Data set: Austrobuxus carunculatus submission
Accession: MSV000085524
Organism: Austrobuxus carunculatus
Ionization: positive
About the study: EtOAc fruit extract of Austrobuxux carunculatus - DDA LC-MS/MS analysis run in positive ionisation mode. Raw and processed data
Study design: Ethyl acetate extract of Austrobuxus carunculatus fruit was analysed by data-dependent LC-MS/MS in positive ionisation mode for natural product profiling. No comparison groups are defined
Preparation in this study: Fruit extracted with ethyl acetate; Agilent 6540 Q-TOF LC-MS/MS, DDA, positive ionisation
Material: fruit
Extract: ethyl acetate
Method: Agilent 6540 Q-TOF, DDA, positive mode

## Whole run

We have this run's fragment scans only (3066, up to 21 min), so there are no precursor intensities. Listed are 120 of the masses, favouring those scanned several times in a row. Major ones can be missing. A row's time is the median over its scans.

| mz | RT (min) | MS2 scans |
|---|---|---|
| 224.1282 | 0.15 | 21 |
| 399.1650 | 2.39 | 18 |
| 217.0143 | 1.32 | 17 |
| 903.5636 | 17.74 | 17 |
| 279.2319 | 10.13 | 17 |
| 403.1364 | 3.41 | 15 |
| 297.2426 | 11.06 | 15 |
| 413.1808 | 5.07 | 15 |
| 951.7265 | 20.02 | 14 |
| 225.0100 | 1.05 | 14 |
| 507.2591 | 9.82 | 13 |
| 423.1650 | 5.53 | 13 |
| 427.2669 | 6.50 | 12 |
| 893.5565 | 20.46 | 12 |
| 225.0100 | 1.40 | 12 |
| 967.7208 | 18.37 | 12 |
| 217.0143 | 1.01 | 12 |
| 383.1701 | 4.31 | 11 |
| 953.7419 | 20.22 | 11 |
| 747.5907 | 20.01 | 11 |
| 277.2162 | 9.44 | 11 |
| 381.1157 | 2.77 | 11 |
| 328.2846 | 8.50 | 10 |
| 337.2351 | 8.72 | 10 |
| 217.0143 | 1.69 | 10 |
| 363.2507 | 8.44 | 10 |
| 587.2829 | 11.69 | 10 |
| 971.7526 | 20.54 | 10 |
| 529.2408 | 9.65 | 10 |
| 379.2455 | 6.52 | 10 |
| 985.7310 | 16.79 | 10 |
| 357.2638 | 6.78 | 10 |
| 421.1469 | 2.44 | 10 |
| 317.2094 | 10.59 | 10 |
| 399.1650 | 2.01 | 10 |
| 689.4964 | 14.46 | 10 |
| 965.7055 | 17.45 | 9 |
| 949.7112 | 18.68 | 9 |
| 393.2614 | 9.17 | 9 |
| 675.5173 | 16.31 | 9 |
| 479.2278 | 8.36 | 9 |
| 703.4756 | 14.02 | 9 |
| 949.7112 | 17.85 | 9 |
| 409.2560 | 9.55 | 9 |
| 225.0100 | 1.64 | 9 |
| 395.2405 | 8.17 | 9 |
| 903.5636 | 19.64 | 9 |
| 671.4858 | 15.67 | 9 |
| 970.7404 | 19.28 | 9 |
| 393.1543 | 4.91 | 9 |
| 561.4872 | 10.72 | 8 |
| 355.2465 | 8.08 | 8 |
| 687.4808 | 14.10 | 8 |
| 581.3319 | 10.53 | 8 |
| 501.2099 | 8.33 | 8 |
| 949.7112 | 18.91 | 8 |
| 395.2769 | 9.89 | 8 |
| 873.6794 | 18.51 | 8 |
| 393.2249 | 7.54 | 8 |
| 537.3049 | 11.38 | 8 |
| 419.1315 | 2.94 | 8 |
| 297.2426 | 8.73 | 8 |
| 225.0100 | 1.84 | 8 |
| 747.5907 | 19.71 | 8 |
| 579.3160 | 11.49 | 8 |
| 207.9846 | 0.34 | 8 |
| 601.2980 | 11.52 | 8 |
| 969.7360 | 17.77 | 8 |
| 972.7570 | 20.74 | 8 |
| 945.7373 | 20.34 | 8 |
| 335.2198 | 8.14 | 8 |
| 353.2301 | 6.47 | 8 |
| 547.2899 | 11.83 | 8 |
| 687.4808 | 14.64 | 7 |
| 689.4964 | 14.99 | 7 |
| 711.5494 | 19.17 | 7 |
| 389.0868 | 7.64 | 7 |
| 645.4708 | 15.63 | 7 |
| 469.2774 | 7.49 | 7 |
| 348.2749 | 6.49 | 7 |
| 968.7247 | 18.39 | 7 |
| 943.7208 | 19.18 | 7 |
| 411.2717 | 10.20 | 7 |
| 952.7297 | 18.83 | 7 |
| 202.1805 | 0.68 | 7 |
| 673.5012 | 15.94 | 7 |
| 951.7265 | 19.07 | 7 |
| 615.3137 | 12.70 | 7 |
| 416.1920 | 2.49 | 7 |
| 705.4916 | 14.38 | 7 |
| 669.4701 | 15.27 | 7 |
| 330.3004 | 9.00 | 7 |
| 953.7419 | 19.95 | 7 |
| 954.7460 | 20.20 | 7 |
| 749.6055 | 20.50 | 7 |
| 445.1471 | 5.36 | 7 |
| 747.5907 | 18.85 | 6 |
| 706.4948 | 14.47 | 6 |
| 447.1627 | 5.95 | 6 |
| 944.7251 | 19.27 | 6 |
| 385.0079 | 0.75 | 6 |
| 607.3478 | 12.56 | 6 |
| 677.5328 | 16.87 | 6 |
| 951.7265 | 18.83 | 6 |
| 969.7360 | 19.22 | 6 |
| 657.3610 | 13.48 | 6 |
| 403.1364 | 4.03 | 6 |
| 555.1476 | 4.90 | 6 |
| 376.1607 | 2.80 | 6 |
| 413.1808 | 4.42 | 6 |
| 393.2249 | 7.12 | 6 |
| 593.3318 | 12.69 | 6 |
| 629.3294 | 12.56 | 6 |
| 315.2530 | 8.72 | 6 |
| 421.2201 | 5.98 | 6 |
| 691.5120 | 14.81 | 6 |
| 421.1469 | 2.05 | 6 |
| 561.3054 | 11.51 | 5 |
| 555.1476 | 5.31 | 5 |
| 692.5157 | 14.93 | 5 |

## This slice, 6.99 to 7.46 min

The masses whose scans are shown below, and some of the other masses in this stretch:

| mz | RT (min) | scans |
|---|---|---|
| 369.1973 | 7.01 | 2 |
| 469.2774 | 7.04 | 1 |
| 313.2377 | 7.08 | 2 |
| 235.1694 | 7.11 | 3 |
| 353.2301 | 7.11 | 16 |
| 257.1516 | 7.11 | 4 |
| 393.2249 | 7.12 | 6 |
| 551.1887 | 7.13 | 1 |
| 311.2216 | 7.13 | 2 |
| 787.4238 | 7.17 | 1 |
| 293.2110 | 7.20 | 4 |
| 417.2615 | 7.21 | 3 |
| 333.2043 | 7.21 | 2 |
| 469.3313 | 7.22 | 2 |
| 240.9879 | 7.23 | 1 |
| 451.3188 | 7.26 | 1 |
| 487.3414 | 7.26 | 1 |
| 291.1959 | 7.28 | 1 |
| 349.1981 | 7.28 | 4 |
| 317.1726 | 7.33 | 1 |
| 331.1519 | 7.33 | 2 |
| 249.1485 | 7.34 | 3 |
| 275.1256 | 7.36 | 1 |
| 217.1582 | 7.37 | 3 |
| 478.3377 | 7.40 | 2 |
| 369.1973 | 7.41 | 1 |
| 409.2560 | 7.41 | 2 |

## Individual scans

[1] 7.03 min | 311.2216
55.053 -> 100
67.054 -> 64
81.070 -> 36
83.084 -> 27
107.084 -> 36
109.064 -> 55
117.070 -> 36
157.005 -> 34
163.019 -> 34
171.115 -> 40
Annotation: Tentative composition C18H31O4+. (p = 0.86).
Peak formulas, by exact mass: 117.070 C9H9+; 109.064 C7H9O+; 81.070 C6H9+; 67.054 C5H7+; 55.053 C4H7+

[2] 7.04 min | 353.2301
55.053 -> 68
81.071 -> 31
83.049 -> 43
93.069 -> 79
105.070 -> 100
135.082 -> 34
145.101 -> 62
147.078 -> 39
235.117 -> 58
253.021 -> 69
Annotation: Fragments with one fitting formula: 145.101 C11H13+, 105.070 C8H9+, 83.049 C5H7O+.

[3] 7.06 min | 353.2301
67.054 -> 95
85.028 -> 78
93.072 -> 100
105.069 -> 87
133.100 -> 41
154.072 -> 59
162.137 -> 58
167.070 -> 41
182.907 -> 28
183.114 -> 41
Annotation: Fragments with one fitting formula: 105.069 C8H9+, 85.028 C4H5O2+, 67.054 C5H7+.

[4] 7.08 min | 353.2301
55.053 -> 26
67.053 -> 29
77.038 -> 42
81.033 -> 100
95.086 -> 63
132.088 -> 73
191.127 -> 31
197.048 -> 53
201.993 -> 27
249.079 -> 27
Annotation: Fragments with one fitting formula: 81.033 C5H5O+, 77.038 C6H5+.

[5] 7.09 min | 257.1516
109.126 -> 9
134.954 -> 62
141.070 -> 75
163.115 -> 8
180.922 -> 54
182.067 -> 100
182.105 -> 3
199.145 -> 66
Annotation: Composition C15H22NaO2+; not identified further. Another ion of the same compound would help confirm this. Some main peaks are unassigned, so the spectrum may be mixed.

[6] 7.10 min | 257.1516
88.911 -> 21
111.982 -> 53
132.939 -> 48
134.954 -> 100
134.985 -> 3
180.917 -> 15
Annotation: Composition C15H22NaO2+; not identified further. Another ion of the same compound would help confirm this. Some main peaks are unassigned, so the spectrum may be mixed.

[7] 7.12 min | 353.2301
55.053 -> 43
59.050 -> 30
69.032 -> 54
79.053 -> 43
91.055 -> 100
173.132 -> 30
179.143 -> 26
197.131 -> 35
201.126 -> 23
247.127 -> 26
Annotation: Fragments with one fitting formula: 173.132 C13H17+, 91.055 C7H7+, 59.050 C3H7O+.

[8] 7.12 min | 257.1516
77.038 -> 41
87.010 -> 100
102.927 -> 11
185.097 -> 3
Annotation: Composition C15H22NaO2+; not identified further. Another ion of the same compound would help confirm this. Some main peaks are unassigned, so the spectrum may be mixed.

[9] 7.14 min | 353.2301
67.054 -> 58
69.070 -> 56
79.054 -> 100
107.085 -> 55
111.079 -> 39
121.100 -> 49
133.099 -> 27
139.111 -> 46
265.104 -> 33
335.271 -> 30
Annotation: Fragments with one fitting formula: 79.054 C6H7+, 69.070 C5H9+, 67.054 C5H7+.

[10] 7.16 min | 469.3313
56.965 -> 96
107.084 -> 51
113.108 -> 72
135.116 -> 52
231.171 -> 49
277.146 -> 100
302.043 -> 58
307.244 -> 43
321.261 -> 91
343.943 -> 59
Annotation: Tentative composition C30H45O4+. Some main peaks are unassigned, so the spectrum may be mixed.

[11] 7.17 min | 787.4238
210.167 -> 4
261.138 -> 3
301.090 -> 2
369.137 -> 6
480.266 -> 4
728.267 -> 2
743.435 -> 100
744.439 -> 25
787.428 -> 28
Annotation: Ion C41H64NaO13+, likely [M+Na]+ of C41H64O13; structure open. (p = 0.95).
Peak formulas, by exact mass: 787.428 precursor; 743.435 C40H64NaO11+ (CO2 lost); 369.137 C12H26NaO11+

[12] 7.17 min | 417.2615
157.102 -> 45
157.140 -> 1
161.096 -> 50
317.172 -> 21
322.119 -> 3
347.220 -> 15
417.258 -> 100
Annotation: Fragments with one fitting formula: 157.102 C12H13+. Candidate ion formulas, none certain: C23H38NaO5+, score 0.20.

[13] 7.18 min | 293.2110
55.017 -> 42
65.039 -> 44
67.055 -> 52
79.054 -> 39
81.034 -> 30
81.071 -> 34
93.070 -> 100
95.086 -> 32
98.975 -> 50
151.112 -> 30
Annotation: Ion C18H29O3+, likely [M+H]+ of C18H28O3; structure open. (p = 0.72).
Peak formulas, by exact mass: 151.112 C10H15O+; 95.086 C7H11+; 93.070 C7H9+; 81.034 C5H5O+; 79.054 C6H7+; 67.055 C5H7+; 65.039 C5H5+; 55.017 C3H3O+
Chance of each structure for C18H28O3 [M+H]+: etherolenic acid, CCC=CC=COC=CC=CCCCCCCCC(=O)O (4%); colnelenic acid, CCC=CCC=CC=COC=CCCCCCCC(=O)O (4%); none of these (92%)

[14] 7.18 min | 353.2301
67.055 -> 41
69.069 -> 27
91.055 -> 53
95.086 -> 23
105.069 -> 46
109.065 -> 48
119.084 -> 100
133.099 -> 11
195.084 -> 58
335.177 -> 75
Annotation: Fragments with one fitting formula: 109.065 C7H9O+, 105.069 C8H9+, 95.086 C7H11+, 69.069 C5H9+, 67.055 C5H7+.

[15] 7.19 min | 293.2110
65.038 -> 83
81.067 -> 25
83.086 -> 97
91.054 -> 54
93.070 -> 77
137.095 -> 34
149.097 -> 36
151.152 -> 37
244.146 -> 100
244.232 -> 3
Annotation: Tentative composition C18H29O3+. (p = 0.85).
Peak formulas, by exact mass: 149.097 C10H13O+; 137.095 C9H13O+; 93.070 C7H9+; 91.054 C7H7+; 83.086 C6H11+; 65.038 C5H5+
Chance of each structure for C18H28O3 [M+H]+: etherolenic acid, CCC=CC=COC=CC=CCCCCCCCC(=O)O (20%); colnelenic acid, CCC=CCC=CC=COC=CCCCCCCC(=O)O (10%); ethyl 7-(4-propylphenoxy)heptanoate, CCCc1ccc(OCCCCCCC(=O)OCC)cc1 (4%); none of these (66%)

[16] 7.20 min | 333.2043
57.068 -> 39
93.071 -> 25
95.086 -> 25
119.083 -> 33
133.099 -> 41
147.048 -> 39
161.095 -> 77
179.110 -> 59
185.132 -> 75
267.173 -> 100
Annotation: Fragments with one fitting formula: 95.086 C7H11+.

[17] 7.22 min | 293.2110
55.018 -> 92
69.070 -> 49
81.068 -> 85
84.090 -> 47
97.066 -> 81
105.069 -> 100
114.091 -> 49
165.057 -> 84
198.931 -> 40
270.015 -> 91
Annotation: Tentative composition C18H29O3+. A better scan would help confirm this. Some main peaks are unassigned, so the spectrum may be mixed.

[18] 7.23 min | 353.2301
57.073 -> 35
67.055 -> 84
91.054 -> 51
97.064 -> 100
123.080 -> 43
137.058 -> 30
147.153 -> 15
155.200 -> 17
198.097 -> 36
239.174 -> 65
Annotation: Fragments with one fitting formula: 97.064 C6H9O+, 91.054 C7H7+.

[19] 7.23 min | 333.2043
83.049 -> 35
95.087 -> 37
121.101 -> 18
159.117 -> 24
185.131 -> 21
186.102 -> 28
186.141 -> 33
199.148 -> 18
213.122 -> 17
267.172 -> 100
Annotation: Fragments with one fitting formula: 159.117 C12H15+, 121.101 C9H13+, 83.049 C5H7O+.

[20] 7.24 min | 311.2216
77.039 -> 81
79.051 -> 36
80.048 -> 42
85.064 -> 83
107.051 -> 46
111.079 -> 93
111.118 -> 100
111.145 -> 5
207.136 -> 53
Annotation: Tentative composition C18H31O4+.

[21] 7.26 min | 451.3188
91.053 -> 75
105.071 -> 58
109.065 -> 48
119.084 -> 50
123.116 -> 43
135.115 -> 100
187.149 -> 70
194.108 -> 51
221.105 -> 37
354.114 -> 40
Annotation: Tentative composition C28H44NaO3+. (p = 0.69).
Peak formulas, by exact mass: 123.116 C9H15+; 119.084 C9H11+; 109.065 C7H9O+; 105.071 C8H9+
Chance of each structure for C28H44O3 [M+Na]+: Ergosterol peroxide, CC(C)C(C)C=CC(C)C1CCC2C1(C)CCC1C23C=CC2(CC(O)CCC12C)OO3 (25%); 5beta,6beta-epoxy-ergosta-8(14),22-diene-3beta,7beta-diol, CC(C)C(C)C=CC(C)C1CCC2=C3C(O)C4OC45CC(O)CCC5(C)C3CCC21C (3%); none of these (72%)

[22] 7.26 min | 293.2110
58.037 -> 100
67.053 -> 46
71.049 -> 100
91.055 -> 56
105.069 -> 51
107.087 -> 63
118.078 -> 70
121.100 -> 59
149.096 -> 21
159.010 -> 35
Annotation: Composition C18H29O3+; not identified further. (p = 0.97).
Peak formulas, by exact mass: 149.096 C10H13O+; 121.100 C9H13+; 118.078 C9H10+•; 105.069 C8H9+; 91.055 C7H7+; 71.049 C4H7O+

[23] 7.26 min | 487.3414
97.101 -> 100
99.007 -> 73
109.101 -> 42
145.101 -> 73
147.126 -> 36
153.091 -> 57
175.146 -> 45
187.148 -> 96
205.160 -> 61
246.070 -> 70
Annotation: Composition C30H47O5+; not identified further. (p = 0.98).
Peak formulas, by exact mass: 187.148 C14H19+; 153.091 C9H13O2+; 145.101 C11H13+; 109.101 C8H13+; 99.007 C4H3O3+; 97.101 C7H13+

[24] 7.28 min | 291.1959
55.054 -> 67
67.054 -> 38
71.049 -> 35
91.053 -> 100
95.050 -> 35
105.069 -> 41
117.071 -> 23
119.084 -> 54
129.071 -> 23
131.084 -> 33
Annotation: Composition C18H27O3+; not identified further. (p = 0.99).
Peak formulas, by exact mass: 131.084 C10H11+; 119.084 C9H11+; 105.069 C8H9+; 95.050 C6H7O+; 71.049 C4H7O+; 67.054 C5H7+; 55.054 C4H7+

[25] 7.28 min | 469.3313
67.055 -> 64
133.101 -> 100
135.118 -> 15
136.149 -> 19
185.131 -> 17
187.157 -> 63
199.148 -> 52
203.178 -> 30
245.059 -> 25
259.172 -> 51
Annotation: Composition C30H45O4+; not identified further. (p = 0.93).
Peak formulas, by exact mass: 203.178 C15H23+; 199.148 C15H19+; 133.101 C10H13+; 67.055 C5H7+

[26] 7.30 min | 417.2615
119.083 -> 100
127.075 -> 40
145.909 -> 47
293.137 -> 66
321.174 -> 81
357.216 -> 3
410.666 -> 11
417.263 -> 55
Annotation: Tentative composition C23H38NaO5+. (p = 0.68).
Peak formulas, by exact mass: 417.263 precursor; 293.137 C14H22NaO5+; 127.075 C7H11O2+

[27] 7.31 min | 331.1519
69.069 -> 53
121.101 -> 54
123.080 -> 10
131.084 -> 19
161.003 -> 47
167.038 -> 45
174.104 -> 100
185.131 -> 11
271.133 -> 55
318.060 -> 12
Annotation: Ion C17H24NaO5+, likely [M+Na]+ of C17H24O5; structure open. (p = 0.72).
Peak formulas, by exact mass: 271.133 C17H19O3+; 174.104 C12H14O+•; 123.080 C8H11O+; 121.101 C9H13+; 69.069 C5H9+
Chance of each structure for C17H24O5 [M+Na]+: 15-decalonectrin, CC(=O)OC1CC2(C)C3(CO)CCC(C)=CC3OC1C21CO1 (17%); C=C1CCC(OC(C)=O)C2(C)CCC3C(C)C(=O)OC3C12O (5%); none of these (78%)

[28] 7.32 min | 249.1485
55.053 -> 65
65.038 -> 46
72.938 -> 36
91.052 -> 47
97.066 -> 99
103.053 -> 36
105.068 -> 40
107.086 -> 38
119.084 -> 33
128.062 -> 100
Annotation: Composition C15H21O3+; not identified further. (p = 0.99).
Peak formulas, by exact mass: 128.062 C10H8+•; 107.086 C8H11+; 97.066 C6H9O+; 65.038 C5H5+; 55.053 C4H7+

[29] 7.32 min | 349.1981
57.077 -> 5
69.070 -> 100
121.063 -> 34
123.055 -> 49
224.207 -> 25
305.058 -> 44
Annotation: Fragments with one fitting formula: 123.055 C6H7N2O+, 69.070 C5H9+.

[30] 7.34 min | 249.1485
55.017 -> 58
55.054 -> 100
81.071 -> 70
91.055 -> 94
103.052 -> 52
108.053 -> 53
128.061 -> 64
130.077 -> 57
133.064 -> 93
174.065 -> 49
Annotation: Composition C15H21O3+; not identified further. (p = 0.99).
Peak formulas, by exact mass: 130.077 C10H10+•; 128.061 C10H8+•; 91.055 C7H7+; 81.071 C6H9+; 55.054 C4H7+
Chance of each structure for C15H20O3 [M+H]+: Rupestonic acid, C=C(C(=O)O)C1CCC(C)C2CC(=O)C(C)=C2C1 (14%); 2-[[4-[2-(cyclopropylmethoxy)ethyl]phenoxy]methyl]oxirane, c1cc(OCC2CO2)ccc1CCOCC1CC1 (4%); none of these (82%)

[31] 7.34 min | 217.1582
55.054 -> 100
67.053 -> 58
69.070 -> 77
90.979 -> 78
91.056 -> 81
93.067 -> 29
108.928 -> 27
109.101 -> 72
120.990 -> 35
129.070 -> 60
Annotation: Tentative composition C15H21O+. (p = 0.81).
Peak formulas, by exact mass: 129.070 C10H9+ (C5H12O lost); 109.101 C8H13+; 69.070 C5H9+; 67.053 C5H7+; 55.054 C4H7+

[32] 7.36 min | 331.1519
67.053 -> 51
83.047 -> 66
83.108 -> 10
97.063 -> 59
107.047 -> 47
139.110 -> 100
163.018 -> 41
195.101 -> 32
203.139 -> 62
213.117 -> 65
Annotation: Tentative composition C17H24NaO5+. (p = 0.81).
Peak formulas, by exact mass: 195.101 C11H15O3+; 139.110 C7H16NaO+; 107.047 C5H8NaO+; 97.063 C4H10NaO+; 83.047 C3H8NaO+

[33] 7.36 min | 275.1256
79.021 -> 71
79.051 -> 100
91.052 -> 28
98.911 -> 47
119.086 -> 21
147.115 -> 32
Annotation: Tentative composition C14H20NaO4+. (p = 0.75).
Peak formulas, by exact mass: 119.086 C9H11+
Chance of each structure for C14H20O4 [M+Na]+: 5,7-dimethyladamantane-1,3-dicarboxylic acid, CC12CC3(C)CC(C(=O)O)(C1)CC(C(=O)O)(C2)C3 (14%); none of these (86%)

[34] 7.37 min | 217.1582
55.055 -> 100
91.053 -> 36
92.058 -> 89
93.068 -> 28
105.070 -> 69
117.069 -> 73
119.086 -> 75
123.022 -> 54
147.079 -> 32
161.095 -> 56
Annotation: Composition C15H21O+; not identified further.

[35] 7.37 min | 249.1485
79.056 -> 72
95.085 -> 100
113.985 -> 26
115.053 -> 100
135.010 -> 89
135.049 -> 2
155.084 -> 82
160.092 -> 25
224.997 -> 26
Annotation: Composition C15H21O3+; not identified further. A better scan would help confirm this.

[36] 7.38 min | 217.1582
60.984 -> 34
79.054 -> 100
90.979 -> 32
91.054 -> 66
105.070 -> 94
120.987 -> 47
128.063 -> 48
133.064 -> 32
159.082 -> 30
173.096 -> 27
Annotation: Composition C15H21O+; not identified further. (p = 0.97).
Peak formulas, by exact mass: 173.096 C12H13O+ (C3H8 lost); 133.064 C9H9O+ (C6H12 lost); 105.070 C8H9+; 91.054 C7H7+; 79.054 C6H7+

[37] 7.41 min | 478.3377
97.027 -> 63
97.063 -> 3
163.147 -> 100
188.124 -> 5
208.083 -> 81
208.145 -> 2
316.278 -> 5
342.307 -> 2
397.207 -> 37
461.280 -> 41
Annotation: Tentative composition C24H48NO8+. Another ion of the same compound would help confirm this. (p = 0.80).
Peak formulas, by exact mass: 163.147 C12H19+; 97.027 C5H5O2+

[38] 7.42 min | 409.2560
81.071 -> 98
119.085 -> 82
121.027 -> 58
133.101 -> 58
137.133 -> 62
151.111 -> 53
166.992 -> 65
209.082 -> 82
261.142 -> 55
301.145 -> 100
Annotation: Fragments with one fitting formula: 151.111 C10H15O+, 137.133 C10H17+, 133.101 C10H13+, 119.085 C9H11+.

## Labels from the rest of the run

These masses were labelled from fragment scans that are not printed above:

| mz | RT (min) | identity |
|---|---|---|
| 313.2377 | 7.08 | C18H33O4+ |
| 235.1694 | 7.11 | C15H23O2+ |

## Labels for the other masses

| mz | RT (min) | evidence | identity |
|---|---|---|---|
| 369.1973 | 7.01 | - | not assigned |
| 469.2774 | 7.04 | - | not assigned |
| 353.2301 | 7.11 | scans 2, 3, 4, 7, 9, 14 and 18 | not assigned |
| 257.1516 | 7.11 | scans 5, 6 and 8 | probably C15H22NaO2+ (the spectrum may be mixed) |
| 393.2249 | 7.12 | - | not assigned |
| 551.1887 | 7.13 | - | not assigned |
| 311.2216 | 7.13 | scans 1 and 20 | tentatively C18H31O4+ |
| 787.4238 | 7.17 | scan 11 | probably C41H64O13 [M+Na]+ |
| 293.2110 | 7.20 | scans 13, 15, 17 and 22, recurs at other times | probably C18H28O3 [M+H]+ (perhaps background, or a peak's tail) |
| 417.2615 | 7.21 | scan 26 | tentatively C23H38NaO5+ |
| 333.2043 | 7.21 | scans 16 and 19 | not assigned |
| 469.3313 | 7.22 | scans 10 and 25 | tentatively C30H45O4+ (the spectrum may be mixed) |
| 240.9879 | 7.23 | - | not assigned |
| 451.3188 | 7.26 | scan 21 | tentatively C28H44NaO3+ |
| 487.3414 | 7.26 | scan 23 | C30H47O5+ |
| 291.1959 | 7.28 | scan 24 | C18H27O3+ |
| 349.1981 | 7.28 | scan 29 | not assigned |
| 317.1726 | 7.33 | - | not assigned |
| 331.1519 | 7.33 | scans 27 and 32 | probably C17H24O5 [M+Na]+ |
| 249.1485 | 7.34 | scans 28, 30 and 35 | C15H21O3+ |
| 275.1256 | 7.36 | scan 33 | tentatively C14H20NaO4+ |
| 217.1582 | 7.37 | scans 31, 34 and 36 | tentatively C15H21O+ |
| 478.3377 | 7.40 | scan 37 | tentatively C24H48NO8+ |
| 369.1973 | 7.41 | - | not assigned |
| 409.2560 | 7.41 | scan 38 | not assigned |